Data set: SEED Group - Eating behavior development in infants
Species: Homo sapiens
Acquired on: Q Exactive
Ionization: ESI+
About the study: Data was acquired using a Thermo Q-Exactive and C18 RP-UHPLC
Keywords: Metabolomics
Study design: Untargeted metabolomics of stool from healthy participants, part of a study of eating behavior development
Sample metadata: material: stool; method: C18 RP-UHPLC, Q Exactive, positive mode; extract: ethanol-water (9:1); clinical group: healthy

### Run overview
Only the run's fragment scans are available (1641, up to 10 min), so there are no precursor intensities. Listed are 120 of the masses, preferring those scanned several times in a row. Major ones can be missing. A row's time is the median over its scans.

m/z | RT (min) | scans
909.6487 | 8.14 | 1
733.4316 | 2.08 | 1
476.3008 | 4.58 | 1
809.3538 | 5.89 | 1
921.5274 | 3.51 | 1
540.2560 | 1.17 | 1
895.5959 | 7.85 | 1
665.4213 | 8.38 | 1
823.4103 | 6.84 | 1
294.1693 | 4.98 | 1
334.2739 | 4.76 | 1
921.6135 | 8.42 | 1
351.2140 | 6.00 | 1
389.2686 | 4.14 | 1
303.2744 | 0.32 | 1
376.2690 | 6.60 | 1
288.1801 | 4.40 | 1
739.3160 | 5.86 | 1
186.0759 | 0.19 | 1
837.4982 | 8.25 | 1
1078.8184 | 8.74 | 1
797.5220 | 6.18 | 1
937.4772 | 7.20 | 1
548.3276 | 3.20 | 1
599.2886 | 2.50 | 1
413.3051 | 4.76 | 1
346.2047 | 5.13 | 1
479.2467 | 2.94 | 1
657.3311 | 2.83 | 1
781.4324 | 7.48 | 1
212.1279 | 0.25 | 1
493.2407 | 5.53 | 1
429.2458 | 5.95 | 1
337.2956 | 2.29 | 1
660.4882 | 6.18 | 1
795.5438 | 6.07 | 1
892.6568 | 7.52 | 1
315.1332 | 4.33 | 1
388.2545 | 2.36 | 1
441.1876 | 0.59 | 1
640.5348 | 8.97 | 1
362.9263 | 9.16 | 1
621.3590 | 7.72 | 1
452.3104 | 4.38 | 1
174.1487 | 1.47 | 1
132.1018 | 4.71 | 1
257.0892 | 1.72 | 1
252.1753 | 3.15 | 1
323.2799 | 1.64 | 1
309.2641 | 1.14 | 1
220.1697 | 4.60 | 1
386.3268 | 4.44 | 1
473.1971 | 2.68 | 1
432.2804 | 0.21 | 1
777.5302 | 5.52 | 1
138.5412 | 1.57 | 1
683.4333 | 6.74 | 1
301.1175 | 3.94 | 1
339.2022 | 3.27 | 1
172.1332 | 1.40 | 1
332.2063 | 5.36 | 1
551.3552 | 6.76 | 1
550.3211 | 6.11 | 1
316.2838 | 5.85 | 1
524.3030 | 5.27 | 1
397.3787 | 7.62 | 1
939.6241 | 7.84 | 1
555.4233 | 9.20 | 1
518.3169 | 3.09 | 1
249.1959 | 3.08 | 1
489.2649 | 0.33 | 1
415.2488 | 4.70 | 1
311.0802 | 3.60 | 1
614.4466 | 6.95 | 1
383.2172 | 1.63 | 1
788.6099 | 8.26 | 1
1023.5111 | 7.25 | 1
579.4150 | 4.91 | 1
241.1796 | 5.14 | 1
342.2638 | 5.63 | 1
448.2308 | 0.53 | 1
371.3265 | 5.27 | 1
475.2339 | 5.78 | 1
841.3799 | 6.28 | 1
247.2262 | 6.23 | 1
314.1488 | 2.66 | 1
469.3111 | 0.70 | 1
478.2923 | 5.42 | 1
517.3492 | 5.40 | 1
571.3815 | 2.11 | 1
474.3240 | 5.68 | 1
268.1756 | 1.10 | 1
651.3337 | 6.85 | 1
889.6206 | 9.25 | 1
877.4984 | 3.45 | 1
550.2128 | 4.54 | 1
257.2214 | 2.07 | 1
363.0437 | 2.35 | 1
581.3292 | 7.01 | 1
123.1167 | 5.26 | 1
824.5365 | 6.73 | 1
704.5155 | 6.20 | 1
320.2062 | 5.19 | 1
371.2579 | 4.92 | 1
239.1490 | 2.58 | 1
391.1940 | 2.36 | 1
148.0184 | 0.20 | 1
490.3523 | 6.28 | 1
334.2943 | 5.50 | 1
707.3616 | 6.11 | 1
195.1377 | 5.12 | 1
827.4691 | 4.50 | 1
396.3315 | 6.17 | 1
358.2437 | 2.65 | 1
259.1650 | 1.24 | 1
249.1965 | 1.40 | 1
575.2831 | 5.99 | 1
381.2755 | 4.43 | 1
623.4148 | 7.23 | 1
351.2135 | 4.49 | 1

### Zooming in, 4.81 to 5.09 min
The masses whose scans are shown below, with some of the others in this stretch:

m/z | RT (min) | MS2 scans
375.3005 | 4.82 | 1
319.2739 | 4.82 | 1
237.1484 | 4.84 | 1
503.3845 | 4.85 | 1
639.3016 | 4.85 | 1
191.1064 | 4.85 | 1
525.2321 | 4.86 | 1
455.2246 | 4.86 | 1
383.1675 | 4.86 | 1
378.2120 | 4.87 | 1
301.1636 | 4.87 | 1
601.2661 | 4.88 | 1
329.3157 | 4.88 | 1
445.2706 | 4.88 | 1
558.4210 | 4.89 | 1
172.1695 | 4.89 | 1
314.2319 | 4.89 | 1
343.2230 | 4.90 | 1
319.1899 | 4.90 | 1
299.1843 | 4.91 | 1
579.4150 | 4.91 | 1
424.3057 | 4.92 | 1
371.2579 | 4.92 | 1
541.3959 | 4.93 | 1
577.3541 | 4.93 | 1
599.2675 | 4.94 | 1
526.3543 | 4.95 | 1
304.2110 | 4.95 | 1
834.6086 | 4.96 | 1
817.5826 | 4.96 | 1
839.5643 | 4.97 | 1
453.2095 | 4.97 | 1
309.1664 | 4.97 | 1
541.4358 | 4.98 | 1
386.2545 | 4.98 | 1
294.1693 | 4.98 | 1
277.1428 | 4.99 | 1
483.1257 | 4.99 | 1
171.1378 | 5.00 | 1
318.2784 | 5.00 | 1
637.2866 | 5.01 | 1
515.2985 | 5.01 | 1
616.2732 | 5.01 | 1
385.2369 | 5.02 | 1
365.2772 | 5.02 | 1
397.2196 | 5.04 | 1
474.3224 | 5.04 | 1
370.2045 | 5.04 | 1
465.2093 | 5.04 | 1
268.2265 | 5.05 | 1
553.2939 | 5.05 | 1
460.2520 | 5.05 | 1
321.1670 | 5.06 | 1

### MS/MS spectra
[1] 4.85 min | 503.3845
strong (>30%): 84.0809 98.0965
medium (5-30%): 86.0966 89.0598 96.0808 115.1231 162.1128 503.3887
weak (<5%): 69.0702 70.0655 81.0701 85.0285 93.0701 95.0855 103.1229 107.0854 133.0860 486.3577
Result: Tentative composition C30H51N2O4+. Estimated probability 0.70.
Annotated peaks: 81.0701 C6H9+ | 84.0809 C5H10N+ | 86.0966 C5H12N+ | 96.0808 C6H10N+ | 98.0965 C6H12N+ | 115.1231 C6H15N2+ | 162.1128 C7H16NO3+ | 503.3887 precursor

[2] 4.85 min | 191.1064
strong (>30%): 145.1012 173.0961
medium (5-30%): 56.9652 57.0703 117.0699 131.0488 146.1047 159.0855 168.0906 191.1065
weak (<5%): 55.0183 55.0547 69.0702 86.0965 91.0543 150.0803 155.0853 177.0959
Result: Likely Butylphthalide, CCCCC1OC(=O)c2ccccc21 (C12H14O2, [M+H]+). Estimated probability 0.70. Class: Benzofurans.
Annotated peaks: 57.0703 C4H9+ (piece *CCCC) | 117.0699 C9H9+ | 131.0488 C9H7O+ | 145.1012 C11H13+ | 173.0961 C12H13O+ | 191.1065 precursor
Possible structures for C12H14O2 [M+H]+ (probability): Butylphthalide, CCCCC1OC(=O)c2ccccc21 (0.70) | other (0.30)

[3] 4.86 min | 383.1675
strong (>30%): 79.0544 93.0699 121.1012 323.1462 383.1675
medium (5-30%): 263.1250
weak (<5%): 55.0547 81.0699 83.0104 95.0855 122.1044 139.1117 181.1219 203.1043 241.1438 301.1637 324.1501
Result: Ion C17H28NaO8+, likely [M+Na]+ of C17H28O8; structure open. Estimated probability 0.94.
Annotated peaks: 79.0544 C6H7+ | 83.0104 C2H4NaO2+ | 93.0699 C7H9+ | 263.1250 C13H20NaO4+ | 323.1462 C15H24NaO6+ | 383.1675 precursor
Possible structures for C17H28O8 [M+Na]+ (probability): 4,6,8-triacetyloxynonan-2-yl acetate, CC(=O)OC(C)CC(CC(CC(C)OC(C)=O)OC(C)=O)OC(C)=O (0.06) | [(2R,3R,4R,5S)-3,4,5-triacetyloxynonan-2-yl] acetate, CCCCC(OC(C)=O)C(OC(C)=O)C(OC(C)=O)C(C)OC(C)=O (0.04) | other (0.90)

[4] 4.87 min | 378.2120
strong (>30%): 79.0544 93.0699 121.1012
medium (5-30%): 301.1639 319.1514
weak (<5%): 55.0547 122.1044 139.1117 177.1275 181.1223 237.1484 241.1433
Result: Elutes with scan 3, and together they fit one molecule, C17H28O8, as [M+Na]+ there and [M+NH4]+ here. That would make the ion C17H32NO8+.
Annotated peaks: 79.0544 C6H7+ | 93.0699 C7H9+ | 237.1484 C14H21O3+ | 301.1639 C15H25O6+
Possible structures for C17H28O8 [M+NH4]+ (probability): 4,6,8-triacetyloxynonan-2-yl acetate, CC(=O)OC(C)CC(CC(CC(C)OC(C)=O)OC(C)=O)OC(C)=O (0.21) | [5-acetyloxy-3,3-bis(2-acetyloxyethyl)pentyl] acetate, CC(=O)OCCC(CCOC(C)=O)(CCOC(C)=O)CCOC(C)=O (0.14) | [(2R,3R,4R,5S)-3,4,5-triacetyloxynonan-2-yl] acetate, CCCCC(OC(C)=O)C(OC(C)=O)C(OC(C)=O)C(C)OC(C)=O (0.06) | other (0.59)

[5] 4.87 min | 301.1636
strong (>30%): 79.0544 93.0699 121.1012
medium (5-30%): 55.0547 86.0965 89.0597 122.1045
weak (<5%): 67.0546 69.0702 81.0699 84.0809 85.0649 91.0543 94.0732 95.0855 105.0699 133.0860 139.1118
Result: Ion C15H25O6+, likely [M+H]+ of C15H24O6; structure open. Estimated probability 0.90.
Annotated peaks: 55.0547 C4H7+ | 79.0544 C6H7+ | 89.0597 C4H9O2+ | 93.0699 C7H9+

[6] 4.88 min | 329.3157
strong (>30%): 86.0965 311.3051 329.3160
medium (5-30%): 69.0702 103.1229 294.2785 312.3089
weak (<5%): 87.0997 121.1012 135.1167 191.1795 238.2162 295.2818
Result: Ion C19H41N2O2+, likely [M+H]+ of C19H40N2O2; structure open. Estimated probability 0.97.
Annotated peaks: 69.0702 C5H9+ | 86.0965 C5H12N+ | 103.1229 C5H15N2+ | 294.2785 C19H36NO+ | 311.3051 C19H39N2O+ | 329.3160 precursor

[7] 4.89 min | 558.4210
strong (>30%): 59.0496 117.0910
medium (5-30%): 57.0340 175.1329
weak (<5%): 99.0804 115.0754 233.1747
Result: Best structure, with high confidence: PPG (9), CC(O)COC(C)COC(C)COC(C)COC(C)COC(C)COC(C)COC(C)COC(C)CO (C27H56O10, [M+NH4]+). Estimated probability 0.97. Class: Organooxygen compounds.
Annotated peaks: 57.0340 C3H5O+ | 59.0496 C3H7O+ | 115.0754 C6H11O2+ | 117.0910 C6H13O2+ | 175.1329 C9H19O3+ | 233.1747 C12H25O4+
Possible structures for C27H56O10 [M+NH4]+ (probability): PPG (9), CC(O)COC(C)COC(C)COC(C)COC(C)COC(C)COC(C)COC(C)COC(C)CO (0.97) | other (0.03)

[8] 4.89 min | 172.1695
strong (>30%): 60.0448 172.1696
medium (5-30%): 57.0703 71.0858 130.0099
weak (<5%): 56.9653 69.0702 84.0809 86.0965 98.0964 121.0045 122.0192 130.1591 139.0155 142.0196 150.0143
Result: Ion C10H22NO+, likely [M+H]+ of C10H21NO; structure open. Estimated probability 0.99. Class: Carboxylic acids and derivatives.
Annotated peaks: 57.0703 C4H9+ | 60.0448 C2H6NO+ | 69.0702 C5H9+ | 71.0858 C5H11+ | 86.0965 C5H12N+ | 172.1696 precursor
Possible structures for C10H21NO [M+H]+ (probability): N-octylacetamide, CCCCCCCCNC(C)=O (0.18) | N-(6-methylheptyl)acetamide, CC(=O)NCCCCCC(C)C (0.04) | CCC(C)CCCCNC(C)=O (in silico) (0.03) | other (0.75)

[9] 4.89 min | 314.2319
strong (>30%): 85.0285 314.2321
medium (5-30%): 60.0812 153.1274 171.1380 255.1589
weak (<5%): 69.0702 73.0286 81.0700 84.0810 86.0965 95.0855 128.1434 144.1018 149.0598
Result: [M+H]+ of CAR 10:1, C17H31NO4 (rule-based lipid annotation).
Annotated peaks: 60.0812 C3H10N+ | 69.0702 C5H9+ | 85.0285 C4H5O2+ | 128.1434 C8H18N+ | 149.0598 C9H9O2+ | 153.1274 C10H17O+ | 171.1380 C10H19O2+ | 255.1589 C14H23O4+ | 314.2321 precursor

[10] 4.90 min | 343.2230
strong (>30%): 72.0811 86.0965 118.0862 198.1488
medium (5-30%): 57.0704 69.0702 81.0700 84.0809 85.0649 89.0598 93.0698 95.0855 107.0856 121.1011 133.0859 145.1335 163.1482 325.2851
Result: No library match. Tentative formulas, best first: C17H31N2O5+, score 0.59. If right, neutral C17H30N2O5, [M+H]+. Assuming C17H31N2O5+: assigned product ions: 198.1488 C11H20NO2+, 163.1482 C12H19+, 145.1335 C7H17N2O+, 118.0862 C5H12NO2+, 107.0856 C8H11+, 95.0855 C7H11+, 93.0698 C7H9+, 86.0965 C5H12N+, 85.0649 C5H9O+, 84.0809 C5H10N+, 81.0700 C6H9+, 72.0811 C4H10N+, 69.0702 C5H9+, 57.0704 C4H9+.

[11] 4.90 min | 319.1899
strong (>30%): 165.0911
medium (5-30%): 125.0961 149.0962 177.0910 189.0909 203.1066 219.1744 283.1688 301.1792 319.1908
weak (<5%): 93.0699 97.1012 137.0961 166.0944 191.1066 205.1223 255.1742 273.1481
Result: Composition C19H27O4+; not identified further. Estimated probability 1.00.
Annotated peaks: 93.0699 C7H9+ | 97.1012 C7H13+ | 125.0961 C8H13O+ | 137.0961 C9H13O+ | 149.0962 C10H13O+ | 165.0911 C10H13O2+ | 177.0910 C11H13O2+ | 189.0909 C12H13O2+ | 191.1066 C12H15O2+ | 203.1066 C13H15O2+ | 219.1744 C15H23O+ | 273.1481 C17H21O3+ | 283.1688 C19H23O2+ | 301.1792 C19H25O3+ | 319.1908 precursor

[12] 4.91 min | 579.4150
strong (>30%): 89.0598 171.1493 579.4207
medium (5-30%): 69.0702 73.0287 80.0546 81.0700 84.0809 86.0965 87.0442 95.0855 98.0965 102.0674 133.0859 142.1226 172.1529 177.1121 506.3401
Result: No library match. Formula: undetermined. Fragments with one fitting formula: 171.1493 C9H19N2O+, 142.1226 C8H16NO+, 98.0965 C6H12N+, 95.0855 C7H11+, 89.0598 C4H9O2+, 87.0442 C4H7O2+, 86.0965 C5H12N+, 84.0809 C5H10N+, 81.0700 C6H9+, 73.0287 C3H5O2+, 69.0702 C5H9+. Commonly read as 89.0598 (polyethylene glycol unit), 86.0965 (leucine or isoleucine immonium), 84.0809 (lysine or pipecolate immonium), though other structures fit.

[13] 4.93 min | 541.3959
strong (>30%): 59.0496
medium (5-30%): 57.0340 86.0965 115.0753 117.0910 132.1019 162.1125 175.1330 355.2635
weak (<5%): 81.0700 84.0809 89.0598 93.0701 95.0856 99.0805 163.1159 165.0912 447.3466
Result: Comes out with scan 7, and the two masses fit one molecule, C27H56O10, as [M+NH4]+ there and [M+H]+ here. From this scan alone: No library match. Tentative formulas, best first: C28H53N4O6+, score 0.18. Fragments with one fitting formula: 162.1125 C7H16NO3+, 132.1019 C6H14NO2+, 117.0910 C6H13O2+, 86.0965 C5H12N+, 59.0496 C3H7O+, 57.0340 C3H5O+.

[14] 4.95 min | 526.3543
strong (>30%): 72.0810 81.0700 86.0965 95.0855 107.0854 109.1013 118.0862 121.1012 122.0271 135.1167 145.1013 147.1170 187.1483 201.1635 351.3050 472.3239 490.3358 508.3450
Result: Ion C29H52NO5S+, likely [M+H]+ of C29H51NO5S; structure open. Estimated probability 0.93.
Annotated peaks: 72.0810 C4H10N+ | 81.0700 C6H9+ | 86.0965 C5H12N+ | 95.0855 C7H11+ | 107.0854 C8H11+ | 109.1013 C8H13+ | 118.0862 C5H12NO2+ | 122.0271 C3H8NO2S+ | 135.1167 C10H15+ | 145.1013 C11H13+ | 147.1170 C11H15+ | 187.1483 C14H19+ | 201.1635 C15H21+ | 351.3050 C26H39+ | 472.3239 C29H46NO2S+ | 490.3358 C29H48NO3S+ | 508.3450 C29H50NO4S+

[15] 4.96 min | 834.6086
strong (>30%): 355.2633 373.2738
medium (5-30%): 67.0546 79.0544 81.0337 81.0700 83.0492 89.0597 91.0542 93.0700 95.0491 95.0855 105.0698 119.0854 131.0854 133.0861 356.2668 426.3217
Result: Composition C48H84NO10+; not identified further. This ion alone may not settle the call. Estimated probability 0.98.
Annotated peaks: 67.0546 C5H7+ | 79.0544 C6H7+ | 81.0337 C5H5O+ | 81.0700 C6H9+ | 83.0492 C5H7O+ | 91.0542 C7H7+ | 93.0700 C7H9+ | 95.0491 C6H7O+ | 95.0855 C7H11+ | 105.0698 C8H9+ | 119.0854 C9H11+ | 131.0854 C10H11+ | 355.2633 C24H35O2+ | 373.2738 C24H37O3+ | 426.3217 C24H44NO5+

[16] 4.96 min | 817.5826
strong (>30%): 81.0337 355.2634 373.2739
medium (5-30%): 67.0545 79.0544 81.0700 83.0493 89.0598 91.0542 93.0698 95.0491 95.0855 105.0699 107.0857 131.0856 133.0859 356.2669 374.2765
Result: Composition C48H81O10+; not identified further. Estimated probability 1.00.
Annotated peaks: 67.0545 C5H7+ | 79.0544 C6H7+ | 81.0337 C5H5O+ | 81.0700 C6H9+ | 83.0493 C5H7O+ | 91.0542 C7H7+ | 93.0698 C7H9+ | 95.0491 C6H7O+ | 95.0855 C7H11+ | 105.0699 C8H9+ | 107.0857 C8H11+ | 131.0856 C10H11+ | 355.2634 C24H35O2+ | 373.2739 C24H37O3+

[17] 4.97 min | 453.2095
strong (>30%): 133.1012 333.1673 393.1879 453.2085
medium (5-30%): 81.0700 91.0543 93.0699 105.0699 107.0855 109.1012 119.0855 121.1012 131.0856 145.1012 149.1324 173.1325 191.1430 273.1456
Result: Ion C21H34NaO9+, likely [M+Na]+ of C21H34O9; structure open. Estimated probability 0.94.
Annotated peaks: 81.0700 C6H9+ | 91.0543 C7H7+ | 93.0699 C7H9+ | 105.0699 C8H9+ | 107.0855 C8H11+ | 109.1012 C8H13+ | 119.0855 C9H11+ | 131.0856 C10H11+ | 145.1012 C11H13+ | 149.1324 C11H17+ | 173.1325 C13H17+ | 191.1430 C13H19O+ | 273.1456 C15H22NaO3+ | 333.1673 C17H26NaO5+ | 393.1879 C19H30NaO7+ | 453.2085 precursor

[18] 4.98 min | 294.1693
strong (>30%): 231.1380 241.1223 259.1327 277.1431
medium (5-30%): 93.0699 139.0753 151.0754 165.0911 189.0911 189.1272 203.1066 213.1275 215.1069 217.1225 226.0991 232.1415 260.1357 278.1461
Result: Ion C16H24NO4+, likely [M+NH4]+ of C16H20O4; structure open. Estimated probability 0.99.
Annotated peaks: 93.0699 C7H9+ | 139.0753 C8H11O2+ | 151.0754 C9H11O2+ | 165.0911 C10H13O2+ | 189.0911 C12H13O2+ | 189.1272 C13H17O+ | 203.1066 C13H15O2+ | 213.1275 C15H17O+ | 215.1069 C14H15O2+ | 217.1225 C14H17O2+ | 231.1380 C15H19O2+ | 241.1223 C16H17O2+ | 259.1327 C16H19O3+ | 277.1431 C16H21O4+
Possible structures for C16H20O4 [M+NH4]+ (probability): CC1=C(C)C(=O)C(CCC2(C)CCC(=O)O2)=C(C)C1=O (0.24) | CC(=CCC1=C(C)C(=O)C(C)=C(C)C1=O)CCC(=O)O (0.16) | other (0.60)

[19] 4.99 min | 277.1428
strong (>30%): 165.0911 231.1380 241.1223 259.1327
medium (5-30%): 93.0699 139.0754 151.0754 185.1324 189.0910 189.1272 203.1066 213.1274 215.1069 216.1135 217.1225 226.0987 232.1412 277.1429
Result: Comes out with scan 18, and together they fit one molecule, C16H20O4, as [M+NH4]+ there and [M+H]+ here. The ion is then C16H21O4+.
Annotated peaks: 93.0699 C7H9+ | 139.0754 C8H11O2+ | 151.0754 C9H11O2+ | 165.0911 C10H13O2+ | 185.1324 C14H17+ | 189.0910 C12H13O2+ | 189.1272 C13H17O+ | 203.1066 C13H15O2+ | 213.1274 C15H17O+ | 215.1069 C14H15O2+ | 217.1225 C14H17O2+ | 231.1380 C15H19O2+ | 241.1223 C16H17O2+ | 259.1327 C16H19O3+ | 277.1429 precursor

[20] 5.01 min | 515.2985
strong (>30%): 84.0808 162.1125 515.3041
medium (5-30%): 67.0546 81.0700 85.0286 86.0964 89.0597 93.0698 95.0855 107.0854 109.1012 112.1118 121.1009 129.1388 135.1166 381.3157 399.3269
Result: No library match. Formula: undetermined. Fragments with one fitting formula: 162.1125 C7H16NO3+, 135.1166 C10H15+, 129.1388 C7H17N2+, 112.1118 C7H14N+, 109.1012 C8H13+, 107.0854 C8H11+, 95.0855 C7H11+, 93.0698 C7H9+, 89.0597 C4H9O2+, 86.0964 C5H12N+, 85.0286 C4H5O2+, 84.0808 C5H10N+, 81.0700 C6H9+, 67.0546 C5H7+. Commonly read as 89.0597 (polyethylene glycol unit), 86.0964 (leucine or isoleucine immonium), 84.0808 (lysine or pipecolate immonium), though other structures fit.

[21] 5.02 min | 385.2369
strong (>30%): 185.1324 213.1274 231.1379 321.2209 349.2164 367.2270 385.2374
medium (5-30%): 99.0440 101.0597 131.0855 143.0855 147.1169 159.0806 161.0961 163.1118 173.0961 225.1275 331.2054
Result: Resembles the [M+H]+ spectrum of Canrenoic acid (CC12CCC(=O)C=C1C=CC1C2CCC2(C)C1CCC2(O)CCC(=O)O, m/z 359.2217); the precursor differs by +C2H2. That gives C24H32O4 ([M+H]+). The link is tentative.
Annotated peaks: 131.0855 C10H11+ | 143.0855 C11H11+ | 147.1169 C11H15+ | 159.0806 C11H11O+ | 161.0961 C11H13O+ | 163.1118 C11H15O+ | 173.0961 C12H13O+ | 185.1324 C14H17+ | 213.1274 C15H17O+ | 225.1275 C16H17O+ | 231.1379 C15H19O2+ | 321.2209 C23H29O+ | 331.2054 C24H27O+ | 349.2164 C24H29O2+ | 367.2270 C24H31O3+ | 385.2374 precursor

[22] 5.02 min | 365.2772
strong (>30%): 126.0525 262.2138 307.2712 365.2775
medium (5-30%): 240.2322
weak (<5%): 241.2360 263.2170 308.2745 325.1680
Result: Lauramidopropyl betaine, CCCCCCCCCCCC(=O)NCCC[N+](C)(C)CC(=O)[O-] or a close isomer (C19H38N2O3, [M+Na]+). Estimated probability 0.94. Class: Carboxylic acids and derivatives.
Annotated peaks: 126.0525 C4H9NNaO2+ | 240.2322 C15H30NO+ | 262.2138 C15H29NNaO+ | 307.2712 C17H36N2NaO+ | 365.2775 precursor

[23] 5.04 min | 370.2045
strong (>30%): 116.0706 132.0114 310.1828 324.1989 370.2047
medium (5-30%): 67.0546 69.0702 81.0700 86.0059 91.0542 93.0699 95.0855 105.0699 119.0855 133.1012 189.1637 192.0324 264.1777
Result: Ion C19H32NO4S+, likely [M+H]+ of C19H31NO4S; structure open. Estimated probability 0.88. Class: Carboxylic acids and derivatives.
Annotated peaks: 67.0546 C5H7+ | 69.0702 C5H9+ | 81.0700 C6H9+ | 86.0059 C3H4NS+ | 91.0542 C7H7+ | 93.0699 C7H9+ | 95.0855 C7H11+ | 105.0699 C8H9+ | 116.0706 C5H10NO2+ | 119.0855 C9H11+ | 132.0114 C4H6NO2S+ | 189.1637 C14H21+ | 192.0324 C6H10NO4S+ | 264.1777 C16H26NS+ | 310.1828 C17H28NO2S+ | 324.1989 C18H30NO2S+ | 370.2047 precursor

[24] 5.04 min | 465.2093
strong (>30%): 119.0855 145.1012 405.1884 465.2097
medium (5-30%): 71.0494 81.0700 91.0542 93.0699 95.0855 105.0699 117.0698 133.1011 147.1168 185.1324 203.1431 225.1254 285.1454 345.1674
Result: Ion C22H34NaO9+, likely [M+Na]+ of C22H34O9; structure open. Estimated probability 0.98.
Annotated peaks: 71.0494 C4H7O+ | 81.0700 C6H9+ | 91.0542 C7H7+ | 93.0699 C7H9+ | 95.0855 C7H11+ | 105.0699 C8H9+ | 117.0698 C9H9+ | 119.0855 C9H11+ | 145.1012 C11H13+ | 147.1168 C11H15+ | 185.1324 C14H17+ | 203.1431 C14H19O+ | 225.1254 C14H18NaO+ | 285.1454 C16H22NaO3+ | 345.1674 C18H26NaO5+ | 405.1884 C20H30NaO7+ | 465.2097 precursor

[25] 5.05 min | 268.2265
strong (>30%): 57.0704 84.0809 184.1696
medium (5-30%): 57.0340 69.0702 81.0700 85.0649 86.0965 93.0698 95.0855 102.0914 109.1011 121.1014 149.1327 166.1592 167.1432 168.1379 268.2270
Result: Composition C16H30NO2+; not identified further. Estimated probability 0.98.
Annotated peaks: 57.0340 C3H5O+ | 57.0704 C4H9+ | 69.0702 C5H9+ | 81.0700 C6H9+ | 84.0809 C5H10N+ | 85.0649 C5H9O+ | 86.0965 C5H12N+ | 93.0698 C7H9+ | 95.0855 C7H11+ | 102.0914 C5H12NO+ | 109.1011 C8H13+ | 149.1327 C11H17+ | 166.1592 C11H20N+ | 167.1432 C11H19O+ | 168.1379 C10H18NO+ | 184.1696 C11H22NO+ | 268.2270 precursor

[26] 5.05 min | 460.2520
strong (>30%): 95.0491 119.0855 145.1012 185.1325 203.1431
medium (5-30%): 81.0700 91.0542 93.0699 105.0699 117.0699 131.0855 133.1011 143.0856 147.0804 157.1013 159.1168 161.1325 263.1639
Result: Ion C22H38NO9+, likely [M+NH4]+ of C22H34O9; structure open. Estimated probability 0.96.
Annotated peaks: 81.0700 C6H9+ | 91.0542 C7H7+ | 93.0699 C7H9+ | 95.0491 C6H7O+ | 105.0699 C8H9+ | 117.0699 C9H9+ | 119.0855 C9H11+ | 131.0855 C10H11+ | 143.0856 C11H11+ | 145.1012 C11H13+ | 147.0804 C10H11O+ | 157.1013 C12H13+ | 159.1168 C12H15+ | 161.1325 C12H17+ | 185.1325 C14H17+ | 203.1431 C14H19O+ | 263.1639 C16H23O3+

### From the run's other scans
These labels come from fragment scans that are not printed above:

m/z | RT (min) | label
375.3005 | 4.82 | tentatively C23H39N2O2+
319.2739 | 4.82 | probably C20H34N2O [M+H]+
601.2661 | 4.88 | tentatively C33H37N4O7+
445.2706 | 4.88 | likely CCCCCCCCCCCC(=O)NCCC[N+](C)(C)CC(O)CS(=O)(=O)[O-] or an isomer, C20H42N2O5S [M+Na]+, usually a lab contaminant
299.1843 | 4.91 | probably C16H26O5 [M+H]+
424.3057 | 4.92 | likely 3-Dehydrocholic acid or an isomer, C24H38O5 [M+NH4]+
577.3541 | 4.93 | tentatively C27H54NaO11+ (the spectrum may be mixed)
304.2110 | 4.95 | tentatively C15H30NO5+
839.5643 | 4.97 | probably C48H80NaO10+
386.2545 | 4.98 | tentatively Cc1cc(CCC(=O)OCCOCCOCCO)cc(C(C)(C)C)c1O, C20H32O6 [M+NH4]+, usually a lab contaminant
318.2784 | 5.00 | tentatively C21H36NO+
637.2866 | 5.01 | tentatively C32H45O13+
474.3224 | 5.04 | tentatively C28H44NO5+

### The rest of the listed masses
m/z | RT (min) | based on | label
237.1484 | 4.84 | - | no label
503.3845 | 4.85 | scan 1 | tentatively C30H51N2O4+
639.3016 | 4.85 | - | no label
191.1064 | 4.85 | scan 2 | likely Butylphthalide, C12H14O2 [M+H]+
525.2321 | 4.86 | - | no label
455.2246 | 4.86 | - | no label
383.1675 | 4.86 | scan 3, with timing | probably [M+Na]+ of the molecule that gives 378.2120 (C17H28O8)
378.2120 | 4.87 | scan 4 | probably C17H28O8 [M+NH4]+
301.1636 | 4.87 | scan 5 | probably C15H24O6 [M+H]+
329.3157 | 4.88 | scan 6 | probably C19H40N2O2 [M+H]+
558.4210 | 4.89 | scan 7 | PPG (9), C27H56O10 [M+NH4]+, usually a lab contaminant
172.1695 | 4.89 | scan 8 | probably C10H21NO [M+H]+
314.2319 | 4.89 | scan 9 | CAR 10:1, C17H31NO4 [M+H]+
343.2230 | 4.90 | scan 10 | no label
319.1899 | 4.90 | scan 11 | C19H27O4+
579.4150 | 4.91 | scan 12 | no label
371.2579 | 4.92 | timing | probably [M+H-2H2O]+ of the molecule that gives 424.3057 (likely 3-Dehydrocholic acid or an isomer)
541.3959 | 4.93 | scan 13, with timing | probably [M+H]+ of the molecule that gives 558.4210 (PPG (9)), usually a lab contaminant
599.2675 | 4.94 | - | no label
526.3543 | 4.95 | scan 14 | probably C29H51NO5S [M+H]+
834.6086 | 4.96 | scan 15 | probably C48H84NO10+
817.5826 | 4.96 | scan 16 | C48H81O10+
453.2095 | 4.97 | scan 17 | probably C21H34O9 [M+Na]+
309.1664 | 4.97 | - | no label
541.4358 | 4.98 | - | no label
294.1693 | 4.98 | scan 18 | probably C16H20O4 [M+NH4]+
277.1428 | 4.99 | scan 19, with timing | probably [M+H]+ of the molecule that gives 294.1693 (C16H20O4)
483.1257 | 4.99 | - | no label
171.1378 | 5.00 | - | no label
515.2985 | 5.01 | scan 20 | no label
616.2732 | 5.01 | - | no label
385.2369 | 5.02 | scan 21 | probably C24H32O4 [M+H]+
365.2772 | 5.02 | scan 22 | Lauramidopropyl betaine or an isomer, C19H38N2O3 [M+Na]+, usually a lab contaminant
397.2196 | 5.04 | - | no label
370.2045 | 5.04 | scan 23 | probably C19H31NO4S [M+H]+
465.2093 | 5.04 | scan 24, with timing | probably [M+Na]+ of the molecule that gives 460.2520 (C22H34O9)
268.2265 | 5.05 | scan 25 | C16H30NO2+
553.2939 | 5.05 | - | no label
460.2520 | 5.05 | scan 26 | probably C22H34O9 [M+NH4]+
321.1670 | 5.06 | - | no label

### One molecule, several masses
- At 4.87 min, 2 masses probably come from one molecule, C17H28O8: 378.2120 [M+NH4]+ and 383.1675 [M+Na]+.
- At 4.89 min, 2 masses probably come from one molecule, PPG (9) (C27H56O10), usually a lab contaminant: 558.4210 [M+NH4]+ and 541.3959 [M+H]+.
- At 4.92 min, 2 masses probably come from one molecule, likely 3-Dehydrocholic acid or an isomer (C24H38O5): 424.3057 [M+NH4]+ and 371.2579 [M+H-2H2O]+.
- At 4.98 min, 2 masses probably come from one molecule, C16H20O4: 294.1693 [M+NH4]+ and 277.1428 [M+H]+.
- At 5.05 min, 2 masses probably come from one molecule, C22H34O9: 460.2520 [M+NH4]+ and 465.2093 [M+Na]+.